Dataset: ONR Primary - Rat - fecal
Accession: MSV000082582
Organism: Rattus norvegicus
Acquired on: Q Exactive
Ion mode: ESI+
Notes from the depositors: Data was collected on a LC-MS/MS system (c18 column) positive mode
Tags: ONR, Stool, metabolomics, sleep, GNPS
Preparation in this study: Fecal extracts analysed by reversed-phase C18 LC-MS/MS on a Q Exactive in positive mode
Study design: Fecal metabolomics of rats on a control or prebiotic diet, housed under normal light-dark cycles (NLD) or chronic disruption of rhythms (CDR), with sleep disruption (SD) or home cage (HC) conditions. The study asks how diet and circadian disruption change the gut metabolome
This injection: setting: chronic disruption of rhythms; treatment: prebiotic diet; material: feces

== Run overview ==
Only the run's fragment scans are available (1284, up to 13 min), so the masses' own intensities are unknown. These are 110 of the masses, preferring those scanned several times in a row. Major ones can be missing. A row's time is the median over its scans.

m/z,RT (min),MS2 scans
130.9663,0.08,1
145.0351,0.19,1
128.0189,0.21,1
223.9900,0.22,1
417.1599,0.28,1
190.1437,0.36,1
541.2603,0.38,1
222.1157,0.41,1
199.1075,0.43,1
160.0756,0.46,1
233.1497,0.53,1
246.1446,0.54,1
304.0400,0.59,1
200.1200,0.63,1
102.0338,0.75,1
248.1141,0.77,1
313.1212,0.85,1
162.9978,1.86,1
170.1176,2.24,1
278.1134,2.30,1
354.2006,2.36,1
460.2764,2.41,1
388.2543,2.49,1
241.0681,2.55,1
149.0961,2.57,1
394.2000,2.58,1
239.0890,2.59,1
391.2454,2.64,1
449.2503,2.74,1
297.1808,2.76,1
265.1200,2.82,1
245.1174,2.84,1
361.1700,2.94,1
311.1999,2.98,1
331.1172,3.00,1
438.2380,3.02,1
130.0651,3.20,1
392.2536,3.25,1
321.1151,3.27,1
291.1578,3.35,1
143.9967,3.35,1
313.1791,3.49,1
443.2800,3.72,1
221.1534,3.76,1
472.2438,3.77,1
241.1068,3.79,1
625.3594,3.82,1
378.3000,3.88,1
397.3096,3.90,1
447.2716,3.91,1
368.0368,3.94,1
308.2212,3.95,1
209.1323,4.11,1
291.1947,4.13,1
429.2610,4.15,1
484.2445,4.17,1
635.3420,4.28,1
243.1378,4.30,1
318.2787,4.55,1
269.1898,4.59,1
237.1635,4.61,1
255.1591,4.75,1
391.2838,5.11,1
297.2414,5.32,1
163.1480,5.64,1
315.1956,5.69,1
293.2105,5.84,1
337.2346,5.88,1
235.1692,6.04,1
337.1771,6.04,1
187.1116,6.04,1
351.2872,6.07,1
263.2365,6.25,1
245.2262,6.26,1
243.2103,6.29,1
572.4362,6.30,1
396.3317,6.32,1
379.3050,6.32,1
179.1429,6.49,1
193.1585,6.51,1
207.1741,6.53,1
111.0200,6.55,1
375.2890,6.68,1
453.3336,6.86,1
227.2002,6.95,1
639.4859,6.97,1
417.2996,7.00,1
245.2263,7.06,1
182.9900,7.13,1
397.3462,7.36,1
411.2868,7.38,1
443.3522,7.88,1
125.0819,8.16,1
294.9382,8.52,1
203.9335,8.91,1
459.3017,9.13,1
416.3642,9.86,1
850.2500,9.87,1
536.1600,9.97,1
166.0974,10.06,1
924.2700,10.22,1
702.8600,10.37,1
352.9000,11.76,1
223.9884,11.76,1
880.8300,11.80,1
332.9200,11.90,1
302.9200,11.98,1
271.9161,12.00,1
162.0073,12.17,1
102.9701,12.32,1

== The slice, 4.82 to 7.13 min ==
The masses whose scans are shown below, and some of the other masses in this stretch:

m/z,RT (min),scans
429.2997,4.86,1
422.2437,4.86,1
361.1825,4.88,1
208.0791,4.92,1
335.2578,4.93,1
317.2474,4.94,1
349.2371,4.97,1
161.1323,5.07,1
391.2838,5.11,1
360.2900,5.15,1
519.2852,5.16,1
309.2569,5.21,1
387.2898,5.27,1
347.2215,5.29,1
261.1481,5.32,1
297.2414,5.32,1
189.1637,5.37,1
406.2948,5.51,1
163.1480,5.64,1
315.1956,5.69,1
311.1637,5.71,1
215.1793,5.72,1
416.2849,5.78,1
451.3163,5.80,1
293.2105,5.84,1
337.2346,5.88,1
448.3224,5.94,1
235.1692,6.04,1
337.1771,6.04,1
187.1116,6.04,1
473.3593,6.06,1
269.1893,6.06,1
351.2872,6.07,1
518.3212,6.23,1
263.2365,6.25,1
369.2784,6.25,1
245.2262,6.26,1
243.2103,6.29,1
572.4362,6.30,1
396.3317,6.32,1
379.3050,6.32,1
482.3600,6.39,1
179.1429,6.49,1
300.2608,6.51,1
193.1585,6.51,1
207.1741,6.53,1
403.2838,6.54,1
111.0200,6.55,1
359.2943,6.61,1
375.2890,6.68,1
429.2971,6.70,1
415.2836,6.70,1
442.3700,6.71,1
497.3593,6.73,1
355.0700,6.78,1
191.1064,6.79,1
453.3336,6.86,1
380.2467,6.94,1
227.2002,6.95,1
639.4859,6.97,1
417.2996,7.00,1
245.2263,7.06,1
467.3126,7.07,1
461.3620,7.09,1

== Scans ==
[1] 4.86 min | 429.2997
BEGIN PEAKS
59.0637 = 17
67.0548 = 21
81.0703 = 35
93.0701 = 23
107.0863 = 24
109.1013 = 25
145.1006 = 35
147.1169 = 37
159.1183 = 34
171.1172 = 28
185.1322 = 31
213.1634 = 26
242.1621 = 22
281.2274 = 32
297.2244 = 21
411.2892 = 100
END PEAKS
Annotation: The ion is C27H41O4+. Class: Steroids and steroid derivatives.
Annotated peaks:
- m/z 411.2892 C27H39O3+ loss of H2O
- m/z 281.2274 C21H29+
- m/z 213.1634 C16H21+
- m/z 185.1322 C14H17+
- m/z 171.1172 C13H15+
- m/z 147.1169 C11H15+
- m/z 145.1006 C11H13+
- m/z 109.1013 C8H13+
- m/z 107.0863 C8H11+
- m/z 93.0701 C7H9+
- m/z 81.0703 C6H9+
- m/z 67.0548 C5H7+

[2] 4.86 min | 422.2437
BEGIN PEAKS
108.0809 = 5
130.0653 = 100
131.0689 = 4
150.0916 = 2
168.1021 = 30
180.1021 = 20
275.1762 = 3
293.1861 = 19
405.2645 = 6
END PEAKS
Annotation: Likely formula C25H31N3O3 ([M+H]+, ion C25H32N3O3+).
Annotated peaks:
- m/z 293.1861 C16H25N2O3+
- m/z 180.1021 C10H14NO2+
- m/z 168.1021 C9H14NO2+
- m/z 130.0653 C9H8N+
- m/z 108.0809 C7H10N+

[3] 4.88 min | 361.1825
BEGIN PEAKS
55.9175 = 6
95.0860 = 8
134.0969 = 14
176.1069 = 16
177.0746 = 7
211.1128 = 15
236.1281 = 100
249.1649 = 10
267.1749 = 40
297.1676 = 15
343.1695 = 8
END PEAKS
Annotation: Precursor loses CH2O2 + H2O to 297.1676. Fragments with one fitting formula: 134.0969 C9H12N+, 95.0860 C7H11+.

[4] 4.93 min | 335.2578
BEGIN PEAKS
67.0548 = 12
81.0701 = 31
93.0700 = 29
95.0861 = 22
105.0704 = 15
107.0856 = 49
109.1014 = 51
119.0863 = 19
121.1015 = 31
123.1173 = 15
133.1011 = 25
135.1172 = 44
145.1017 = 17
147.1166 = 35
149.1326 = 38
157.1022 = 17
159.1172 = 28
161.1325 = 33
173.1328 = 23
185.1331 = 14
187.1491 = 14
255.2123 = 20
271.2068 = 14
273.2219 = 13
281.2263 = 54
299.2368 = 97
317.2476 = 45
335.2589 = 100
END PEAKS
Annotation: Formula C21H34O3, ion [M+H]+. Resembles 11-Keto-pregnanediol (CC(O)C1CCC2C3CCC4CC(O)CCC4(C)C3C(=O)CC12C) but not peak for peak; possibly an isomer.
Annotated peaks:
- m/z 335.2589 C21H35O3+ (precursor)
- m/z 317.2476 C21H33O2+ loss of H2O
- m/z 299.2368 C21H31O+ loss of 2 H2O
- m/z 281.2263 C21H29+ loss of 3 H2O
- m/z 187.1491 C14H19+
- m/z 173.1328 C13H17+
- m/z 161.1325 C12H17+
- m/z 159.1172 C12H15+
- m/z 157.1022 C12H13+
- m/z 149.1326 C11H17+
- m/z 147.1166 C11H15+
- m/z 145.1017 C11H13+
- m/z 135.1172 C10H15+
- m/z 133.1011 C10H13+
- m/z 123.1173 C9H15+
- m/z 121.1015 C9H13+
- m/z 119.0863 C9H11+
- m/z 109.1014 C8H13+
- m/z 107.0856 C8H11+
- m/z 105.0704 C8H9+
- m/z 95.0861 C7H11+

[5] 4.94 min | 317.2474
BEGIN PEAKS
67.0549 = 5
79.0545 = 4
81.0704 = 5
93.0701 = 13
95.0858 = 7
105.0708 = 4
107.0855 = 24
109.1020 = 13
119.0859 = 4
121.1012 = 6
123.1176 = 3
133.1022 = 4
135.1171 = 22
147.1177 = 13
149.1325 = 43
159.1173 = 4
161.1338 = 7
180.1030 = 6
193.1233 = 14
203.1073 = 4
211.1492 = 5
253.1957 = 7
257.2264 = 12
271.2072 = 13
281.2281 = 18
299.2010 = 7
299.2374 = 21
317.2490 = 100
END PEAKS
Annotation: Comes out with scan 4, and together they fit one molecule, C21H34O3, as [M+H]+ there and [M+H-H2O]+ here. The ion is then C21H33O2+.
Annotated peaks:
- m/z 317.2490 C21H33O2+ (precursor)
- m/z 299.2374 C21H31O+ loss of H2O
- m/z 257.2264 C19H29+ loss of C2H4O2
- m/z 253.1957 C19H25+
- m/z 203.1073 C13H15O2+
- m/z 193.1233 C12H17O2+
- m/z 159.1173 C12H15+
- m/z 149.1325 C11H17+
- m/z 147.1177 C11H15+
- m/z 135.1171 C10H15+
- m/z 133.1022 C10H13+
- m/z 123.1176 C9H15+
- m/z 121.1012 C9H13+
- m/z 119.0859 C9H11+
- m/z 109.1020 C8H13+
- m/z 107.0855 C8H11+
- m/z 105.0708 C8H9+
- m/z 95.0858 C7H11+
- m/z 93.0701 C7H9+
- m/z 81.0704 C6H9+
- m/z 79.0545 C6H7+
- m/z 67.0549 C5H7+

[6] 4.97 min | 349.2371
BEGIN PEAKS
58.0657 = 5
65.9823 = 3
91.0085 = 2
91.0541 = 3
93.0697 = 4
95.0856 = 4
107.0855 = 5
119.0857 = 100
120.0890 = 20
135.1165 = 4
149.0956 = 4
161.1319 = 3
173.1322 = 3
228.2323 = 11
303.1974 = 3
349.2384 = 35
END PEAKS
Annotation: The ion is C21H33O4+.
Annotated peaks:
- m/z 349.2384 C21H33O4+ (precursor)
- m/z 119.0857 C9H11+
- m/z 107.0855 C8H11+
- m/z 95.0856 C7H11+

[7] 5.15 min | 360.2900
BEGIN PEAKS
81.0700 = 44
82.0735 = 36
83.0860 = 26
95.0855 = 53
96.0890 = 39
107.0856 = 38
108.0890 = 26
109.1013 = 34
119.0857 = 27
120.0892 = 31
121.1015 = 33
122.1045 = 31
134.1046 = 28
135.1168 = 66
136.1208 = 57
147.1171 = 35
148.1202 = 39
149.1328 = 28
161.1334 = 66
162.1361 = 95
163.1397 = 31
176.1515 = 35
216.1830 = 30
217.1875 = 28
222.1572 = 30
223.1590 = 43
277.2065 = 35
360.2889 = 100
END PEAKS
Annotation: Fragments with one fitting formula: 149.1328 C11H17+, 147.1171 C11H15+, 135.1168 C10H15+, 121.1015 C9H13+, 119.0857 C9H11+, 109.1013 C8H13+, 107.0856 C8H11+, 95.0855 C7H11+, 83.0860 C6H11+, 81.0700 C6H9+.

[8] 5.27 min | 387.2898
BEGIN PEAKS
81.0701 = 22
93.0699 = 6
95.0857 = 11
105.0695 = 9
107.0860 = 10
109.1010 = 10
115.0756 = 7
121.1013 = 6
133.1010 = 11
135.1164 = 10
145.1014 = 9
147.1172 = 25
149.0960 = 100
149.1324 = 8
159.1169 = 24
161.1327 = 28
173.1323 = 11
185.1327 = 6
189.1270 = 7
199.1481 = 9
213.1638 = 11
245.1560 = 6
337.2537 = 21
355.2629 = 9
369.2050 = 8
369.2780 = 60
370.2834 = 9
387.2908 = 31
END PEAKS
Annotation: [M+H-2H2O]+ of C25H42O5; probably COC(=O)CCC(C)C1CCC2C3C(O)C(O)C4CC(O)CCC4(C)C3CCC12C or a near isomer.
Annotated peaks:
- m/z 387.2908 C25H39O3+ (precursor)
- m/z 369.2780 C25H37O2+ loss of H2O
- m/z 355.2629 C24H35O2+ loss of CH4O
- m/z 337.2537 C24H33O+
- m/z 213.1638 C16H21+
- m/z 199.1481 C15H19+
- m/z 189.1270 C13H17O+
- m/z 185.1327 C14H17+
- m/z 173.1323 C13H17+
- m/z 161.1327 C12H17+
- m/z 159.1169 C12H15+
- m/z 149.1324 C11H17+
- m/z 149.0960 C10H13O+
- m/z 147.1172 C11H15+
- m/z 145.1014 C11H13+
- m/z 135.1164 C10H15+
- m/z 133.1010 C10H13+
- m/z 121.1013 C9H13+
- m/z 115.0756 C6H11O2+
- m/z 109.1010 C8H13+
- m/z 107.0860 C8H11+
- m/z 105.0695 C8H9+
- m/z 95.0857 C7H11+
- m/z 93.0699 C7H9+
- m/z 81.0701 C6H9+
Ranked candidates:
- COC(=O)CCC(C)C1CCC2C3C(O)C(O)C4CC(O)CCC4(C)C3CCC12C as [M+H-2H2O]+: 0.12
- COC(=O)CCC(C)C1CCC2C3C(O)CC4(O)CC(O)CCC4(C)C3CCC12C as [M+H-2H2O]+: 0.08
- COC(=O)CCC(C)C1CCC2C3CC(=O)C4CC(O)CCC4(C)C3CCC12C as [M+H-H2O]+: 0.04
- none of these: 0.76

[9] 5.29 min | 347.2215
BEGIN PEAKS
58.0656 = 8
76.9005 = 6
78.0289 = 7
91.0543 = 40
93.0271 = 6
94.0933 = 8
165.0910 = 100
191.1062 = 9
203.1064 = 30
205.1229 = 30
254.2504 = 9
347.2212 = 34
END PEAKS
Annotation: Likely formula C21H30O4 ([M+H]+, ion C21H31O4+).
Annotated peaks:
- m/z 347.2212 C21H31O4+ (precursor)
- m/z 205.1229 C13H17O2+
- m/z 203.1064 C13H15O2+
- m/z 191.1062 C12H15O2+
- m/z 165.0910 C10H13O2+
- m/z 91.0543 C7H7+
Ranked candidates for C21H30O4 [M+H]+:
- 7'-carboxy-alpha-tocotrienol, CC(=CCCC1(C)CCc2c(C)c(O)c(C)c(C)c2O1)CCC(=O)O: 0.44
- CCOC(=O)C(C)=CCCC1(C)CCc2c(C)c(O)c(C)c(C)c2O1: 0.17
- CC(=O)Oc1c(C)c(C)c2c(c1C)CCC(C)(CCCC1(C)CO1)O2: 0.04
- none of these: 0.35

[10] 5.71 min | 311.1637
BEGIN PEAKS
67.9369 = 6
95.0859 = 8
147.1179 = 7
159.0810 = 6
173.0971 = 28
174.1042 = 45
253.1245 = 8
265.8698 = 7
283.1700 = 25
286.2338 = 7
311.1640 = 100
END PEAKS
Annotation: The ion is C20H23O3+. A better scan would help confirm this.
Annotated peaks:
- m/z 311.1640 C20H23O3+ (precursor)
- m/z 283.1700 C19H23O2+ loss of CO
- m/z 174.1042 C12H14O+•
- m/z 173.0971 C12H13O+
- m/z 159.0810 C11H11O+
- m/z 147.1179 C11H15+
- m/z 95.0859 C7H11+

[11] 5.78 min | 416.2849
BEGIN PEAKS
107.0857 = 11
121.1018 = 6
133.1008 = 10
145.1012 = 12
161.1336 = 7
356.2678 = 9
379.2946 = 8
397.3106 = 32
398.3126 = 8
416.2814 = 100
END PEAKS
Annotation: Best ion formula, uncertain: C24H40NaO4+. The selected precursor is its M+1 isotope peak.

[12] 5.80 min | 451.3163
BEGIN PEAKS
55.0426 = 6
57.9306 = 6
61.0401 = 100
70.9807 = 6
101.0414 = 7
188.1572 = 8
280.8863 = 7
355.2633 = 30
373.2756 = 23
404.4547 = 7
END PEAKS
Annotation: Likely formula C25H42N2O5 ([M+H]+, ion C25H43N2O5+). A better scan would help confirm this.
Annotated peaks:
- m/z 355.2633 C24H35O2+
Ranked candidates for C25H42N2O5 [M+H]+:
- CC(CCC(=O)O)C1CCC2C3C(O)CC4CC(NC(N)=O)CCC4(C)C3CC(O)C12C (in silico): 0.12
- none of these: 0.88

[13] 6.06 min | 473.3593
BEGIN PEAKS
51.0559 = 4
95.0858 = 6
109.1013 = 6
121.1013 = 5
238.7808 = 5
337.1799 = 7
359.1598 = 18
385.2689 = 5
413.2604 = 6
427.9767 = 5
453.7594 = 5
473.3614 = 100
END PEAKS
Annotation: Fragments with one fitting formula: 121.1013 C9H13+, 109.1013 C8H13+, 95.0858 C7H11+.

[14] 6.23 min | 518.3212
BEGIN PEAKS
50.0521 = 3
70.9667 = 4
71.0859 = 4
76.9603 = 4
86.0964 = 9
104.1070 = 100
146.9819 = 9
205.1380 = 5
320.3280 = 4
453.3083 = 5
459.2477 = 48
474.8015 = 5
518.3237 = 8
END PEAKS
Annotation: Probably LPC 16:0, C24H50NO7P, as [M+Na]+.
Annotated peaks:
- m/z 518.3237 C24H50NNaO7P+ (precursor)
- m/z 459.2477 C21H41NaO7P+ loss of C3H9N
- m/z 320.3280 C20H43NNa+
- m/z 146.9819 C2H5NaO4P+
- m/z 104.1070 C5H14NO+
- m/z 86.0964 C5H12N+

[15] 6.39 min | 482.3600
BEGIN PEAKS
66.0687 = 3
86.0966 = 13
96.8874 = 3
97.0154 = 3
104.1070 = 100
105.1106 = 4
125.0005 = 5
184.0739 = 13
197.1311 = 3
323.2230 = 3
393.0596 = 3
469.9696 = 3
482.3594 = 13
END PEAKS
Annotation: Probably LPC O-16:0, C24H52NO6P, as [M+H]+.
Annotated peaks:
- m/z 482.3594 C24H53NO6P+ (precursor)
- m/z 184.0739 C5H15NO4P+
- m/z 125.0005 C2H6O4P+
- m/z 104.1070 C5H14NO+
- m/z 86.0966 C5H12N+

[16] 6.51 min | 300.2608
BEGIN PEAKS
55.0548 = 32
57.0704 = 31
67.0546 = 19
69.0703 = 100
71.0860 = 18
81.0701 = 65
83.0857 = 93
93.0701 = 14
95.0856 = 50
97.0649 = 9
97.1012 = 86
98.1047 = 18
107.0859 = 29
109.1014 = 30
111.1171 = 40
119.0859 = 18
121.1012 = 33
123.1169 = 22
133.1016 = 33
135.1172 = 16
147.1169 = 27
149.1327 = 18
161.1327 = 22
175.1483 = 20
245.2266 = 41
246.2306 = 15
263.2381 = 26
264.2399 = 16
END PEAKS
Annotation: Precursor loses 2 H2O to 264.2399. Fragments with one fitting formula: 97.1012 C7H13+, 97.0649 C6H9O+, 95.0856 C7H11+, 93.0701 C7H9+, 83.0857 C6H11+, 81.0701 C6H9+, 71.0860 C5H11+, 69.0703 C5H9+, 67.0546 C5H7+, 57.0704 C4H9+, 55.0548 C4H7+.

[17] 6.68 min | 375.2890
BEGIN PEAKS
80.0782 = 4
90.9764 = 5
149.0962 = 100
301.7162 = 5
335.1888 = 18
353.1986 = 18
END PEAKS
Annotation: Best ion formula, uncertain: C24H39O3+.
Annotated peaks:
- m/z 149.0962 C10H13O+

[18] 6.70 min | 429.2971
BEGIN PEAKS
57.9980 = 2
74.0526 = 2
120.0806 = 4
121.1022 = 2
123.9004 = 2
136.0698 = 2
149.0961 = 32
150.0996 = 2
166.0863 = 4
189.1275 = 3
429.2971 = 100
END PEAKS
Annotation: Fragments with one fitting formula: 149.0961 C10H13O+, 120.0806 C8H10N+.

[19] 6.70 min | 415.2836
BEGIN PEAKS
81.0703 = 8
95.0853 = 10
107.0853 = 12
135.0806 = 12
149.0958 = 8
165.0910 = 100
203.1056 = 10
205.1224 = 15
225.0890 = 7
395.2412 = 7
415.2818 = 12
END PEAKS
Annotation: Tentatively 11'-Carboxy-alpha-tocotrienol, CC(=CCCC1(C)CCc2c(C)c(O)c(C)c(C)c2O1)CCC=C(C)CCC(=O)O (C26H38O4, [M+H]+). Class: Prenol lipids.
Annotated peaks:
- m/z 415.2818 C26H39O4+ (precursor)
- m/z 205.1224 C13H17O2+
- m/z 165.0910 C10H13O2+
- m/z 149.0958 C10H13O+
- m/z 135.0806 C9H11O+
- m/z 107.0853 C8H11+
- m/z 95.0853 C7H11+
- m/z 81.0703 C6H9+
Ranked candidates for C26H38O4 [M+H]+:
- 11'-Carboxy-alpha-tocotrienol, CC(=CCCC1(C)CCc2c(C)c(O)c(C)c(C)c2O1)CCC=C(C)CCC(=O)O: 0.53
- none of these: 0.47

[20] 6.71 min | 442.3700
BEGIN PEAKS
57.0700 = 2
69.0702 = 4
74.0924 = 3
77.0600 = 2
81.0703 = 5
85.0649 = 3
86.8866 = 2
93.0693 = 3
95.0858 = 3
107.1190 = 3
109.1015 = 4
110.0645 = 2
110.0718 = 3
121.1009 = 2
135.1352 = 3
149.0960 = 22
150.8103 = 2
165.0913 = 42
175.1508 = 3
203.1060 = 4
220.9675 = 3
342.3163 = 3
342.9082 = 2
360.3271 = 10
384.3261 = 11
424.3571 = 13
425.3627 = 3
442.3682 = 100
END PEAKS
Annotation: Fragments with one fitting formula: 149.0960 C10H13O+, 121.1009 C9H13+, 109.1015 C8H13+, 95.0858 C7H11+, 93.0693 C7H9+, 85.0649 C5H9O+, 81.0703 C6H9+, 77.0600 C3H9O2+, 69.0702 C5H9+, 57.0700 C4H9+.

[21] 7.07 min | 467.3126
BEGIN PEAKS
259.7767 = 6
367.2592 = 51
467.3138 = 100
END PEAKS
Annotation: Best ion formula, uncertain: C23H48O7P+. A better scan would help confirm this.

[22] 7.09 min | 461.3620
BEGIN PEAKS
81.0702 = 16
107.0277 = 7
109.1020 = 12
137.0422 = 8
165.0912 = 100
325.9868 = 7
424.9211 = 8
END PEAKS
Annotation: Tentatively 13'-carboxy-alpha-tocopherol, Cc1c(C)c2c(c(C)c1O)CCC(C)(CCCC(C)CCCC(C)CCCC(C)C(=O)O)O2 or a related isomer (C29H48O4, [M+H]+).
Annotated peaks:
- m/z 165.0912 C10H13O2+
- m/z 109.1020 C8H13+
- m/z 81.0702 C6H9+

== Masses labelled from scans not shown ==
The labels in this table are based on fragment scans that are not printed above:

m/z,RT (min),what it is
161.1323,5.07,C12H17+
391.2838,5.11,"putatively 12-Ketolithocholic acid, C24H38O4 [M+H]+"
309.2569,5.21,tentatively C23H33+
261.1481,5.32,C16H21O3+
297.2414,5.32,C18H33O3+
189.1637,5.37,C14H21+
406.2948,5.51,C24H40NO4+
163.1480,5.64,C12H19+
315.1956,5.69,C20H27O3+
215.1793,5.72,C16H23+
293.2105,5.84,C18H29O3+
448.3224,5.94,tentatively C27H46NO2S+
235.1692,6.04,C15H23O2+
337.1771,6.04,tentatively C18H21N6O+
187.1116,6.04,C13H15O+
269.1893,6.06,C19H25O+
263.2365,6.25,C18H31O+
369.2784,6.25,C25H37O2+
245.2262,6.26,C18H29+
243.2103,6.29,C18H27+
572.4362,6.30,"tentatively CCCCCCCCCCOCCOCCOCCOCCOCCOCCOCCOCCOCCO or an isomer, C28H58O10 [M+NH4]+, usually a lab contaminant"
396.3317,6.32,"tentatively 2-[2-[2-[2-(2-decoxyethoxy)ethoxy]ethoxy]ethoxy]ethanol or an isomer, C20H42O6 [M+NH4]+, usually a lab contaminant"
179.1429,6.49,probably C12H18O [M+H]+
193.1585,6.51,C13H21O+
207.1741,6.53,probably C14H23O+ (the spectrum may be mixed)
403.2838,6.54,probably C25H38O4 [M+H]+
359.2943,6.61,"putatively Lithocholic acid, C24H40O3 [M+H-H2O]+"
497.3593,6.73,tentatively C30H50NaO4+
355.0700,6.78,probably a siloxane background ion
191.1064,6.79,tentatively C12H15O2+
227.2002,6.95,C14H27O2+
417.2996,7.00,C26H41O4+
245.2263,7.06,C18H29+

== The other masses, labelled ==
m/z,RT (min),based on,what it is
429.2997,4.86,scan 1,C27H41O4+
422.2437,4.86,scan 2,probably C25H31N3O3 [M+H]+
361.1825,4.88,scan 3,unknown
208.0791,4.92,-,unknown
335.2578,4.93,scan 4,"tentatively 11-Keto-pregnanediol or an isomer, C21H34O3 [M+H]+"
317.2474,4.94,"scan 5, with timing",probably [M+H-H2O]+ of the molecule that gives 335.2578 (tentatively 11-Keto-pregnanediol or an isomer)
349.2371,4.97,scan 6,C21H33O4+
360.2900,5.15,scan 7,unknown
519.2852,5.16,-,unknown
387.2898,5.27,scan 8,"likely COC(=O)CCC(C)C1CCC2C3C(O)C(O)C4CC(O)CCC4(C)C3CCC12C or an isomer, C25H42O5 [M+H-2H2O]+"
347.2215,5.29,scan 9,probably C21H30O4 [M+H]+
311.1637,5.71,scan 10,probably C20H23O3+
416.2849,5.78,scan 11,perhaps an isotope peak of C24H40NaO4+
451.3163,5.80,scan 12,probably C25H42N2O5 [M+H]+
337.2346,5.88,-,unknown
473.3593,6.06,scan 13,unknown
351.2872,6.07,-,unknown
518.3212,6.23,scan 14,"likely LPC 16:0, C24H50NO7P [M+Na]+"
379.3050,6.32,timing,"probably [M+H]+ of the molecule that gives 396.3317 (C20H42O6), usually a lab contaminant"
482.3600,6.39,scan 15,"likely LPC O-16:0, C24H52NO6P [M+H]+"
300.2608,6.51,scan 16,unknown
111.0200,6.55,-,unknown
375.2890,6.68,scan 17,tentatively C24H39O3+
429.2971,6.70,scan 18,unknown
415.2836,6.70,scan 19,"tentatively 11'-Carboxy-alpha-tocotrienol, C26H38O4 [M+H]+"
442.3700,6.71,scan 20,unknown
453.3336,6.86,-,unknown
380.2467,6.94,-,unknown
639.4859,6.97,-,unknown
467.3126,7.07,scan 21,tentatively C23H48O7P+
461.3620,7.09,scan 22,"tentatively 13'-carboxy-alpha-tocopherol or an isomer, C29H48O4 [M+H]+"

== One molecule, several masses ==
- At 4.93 min, 2 masses probably come from one molecule, tentatively 11-Keto-pregnanediol or an isomer (C21H34O3): 335.2578 [M+H]+ and 317.2474 [M+H-H2O]+.
- At 6.32 min, 2 masses probably come from one molecule, tentatively 2-[2-[2-[2-(2-decoxyethoxy)ethoxy]ethoxy]ethoxy]ethanol or an isomer (C20H42O6), usually a lab contaminant: 396.3317 [M+NH4]+ and 379.3050 [M+H]+.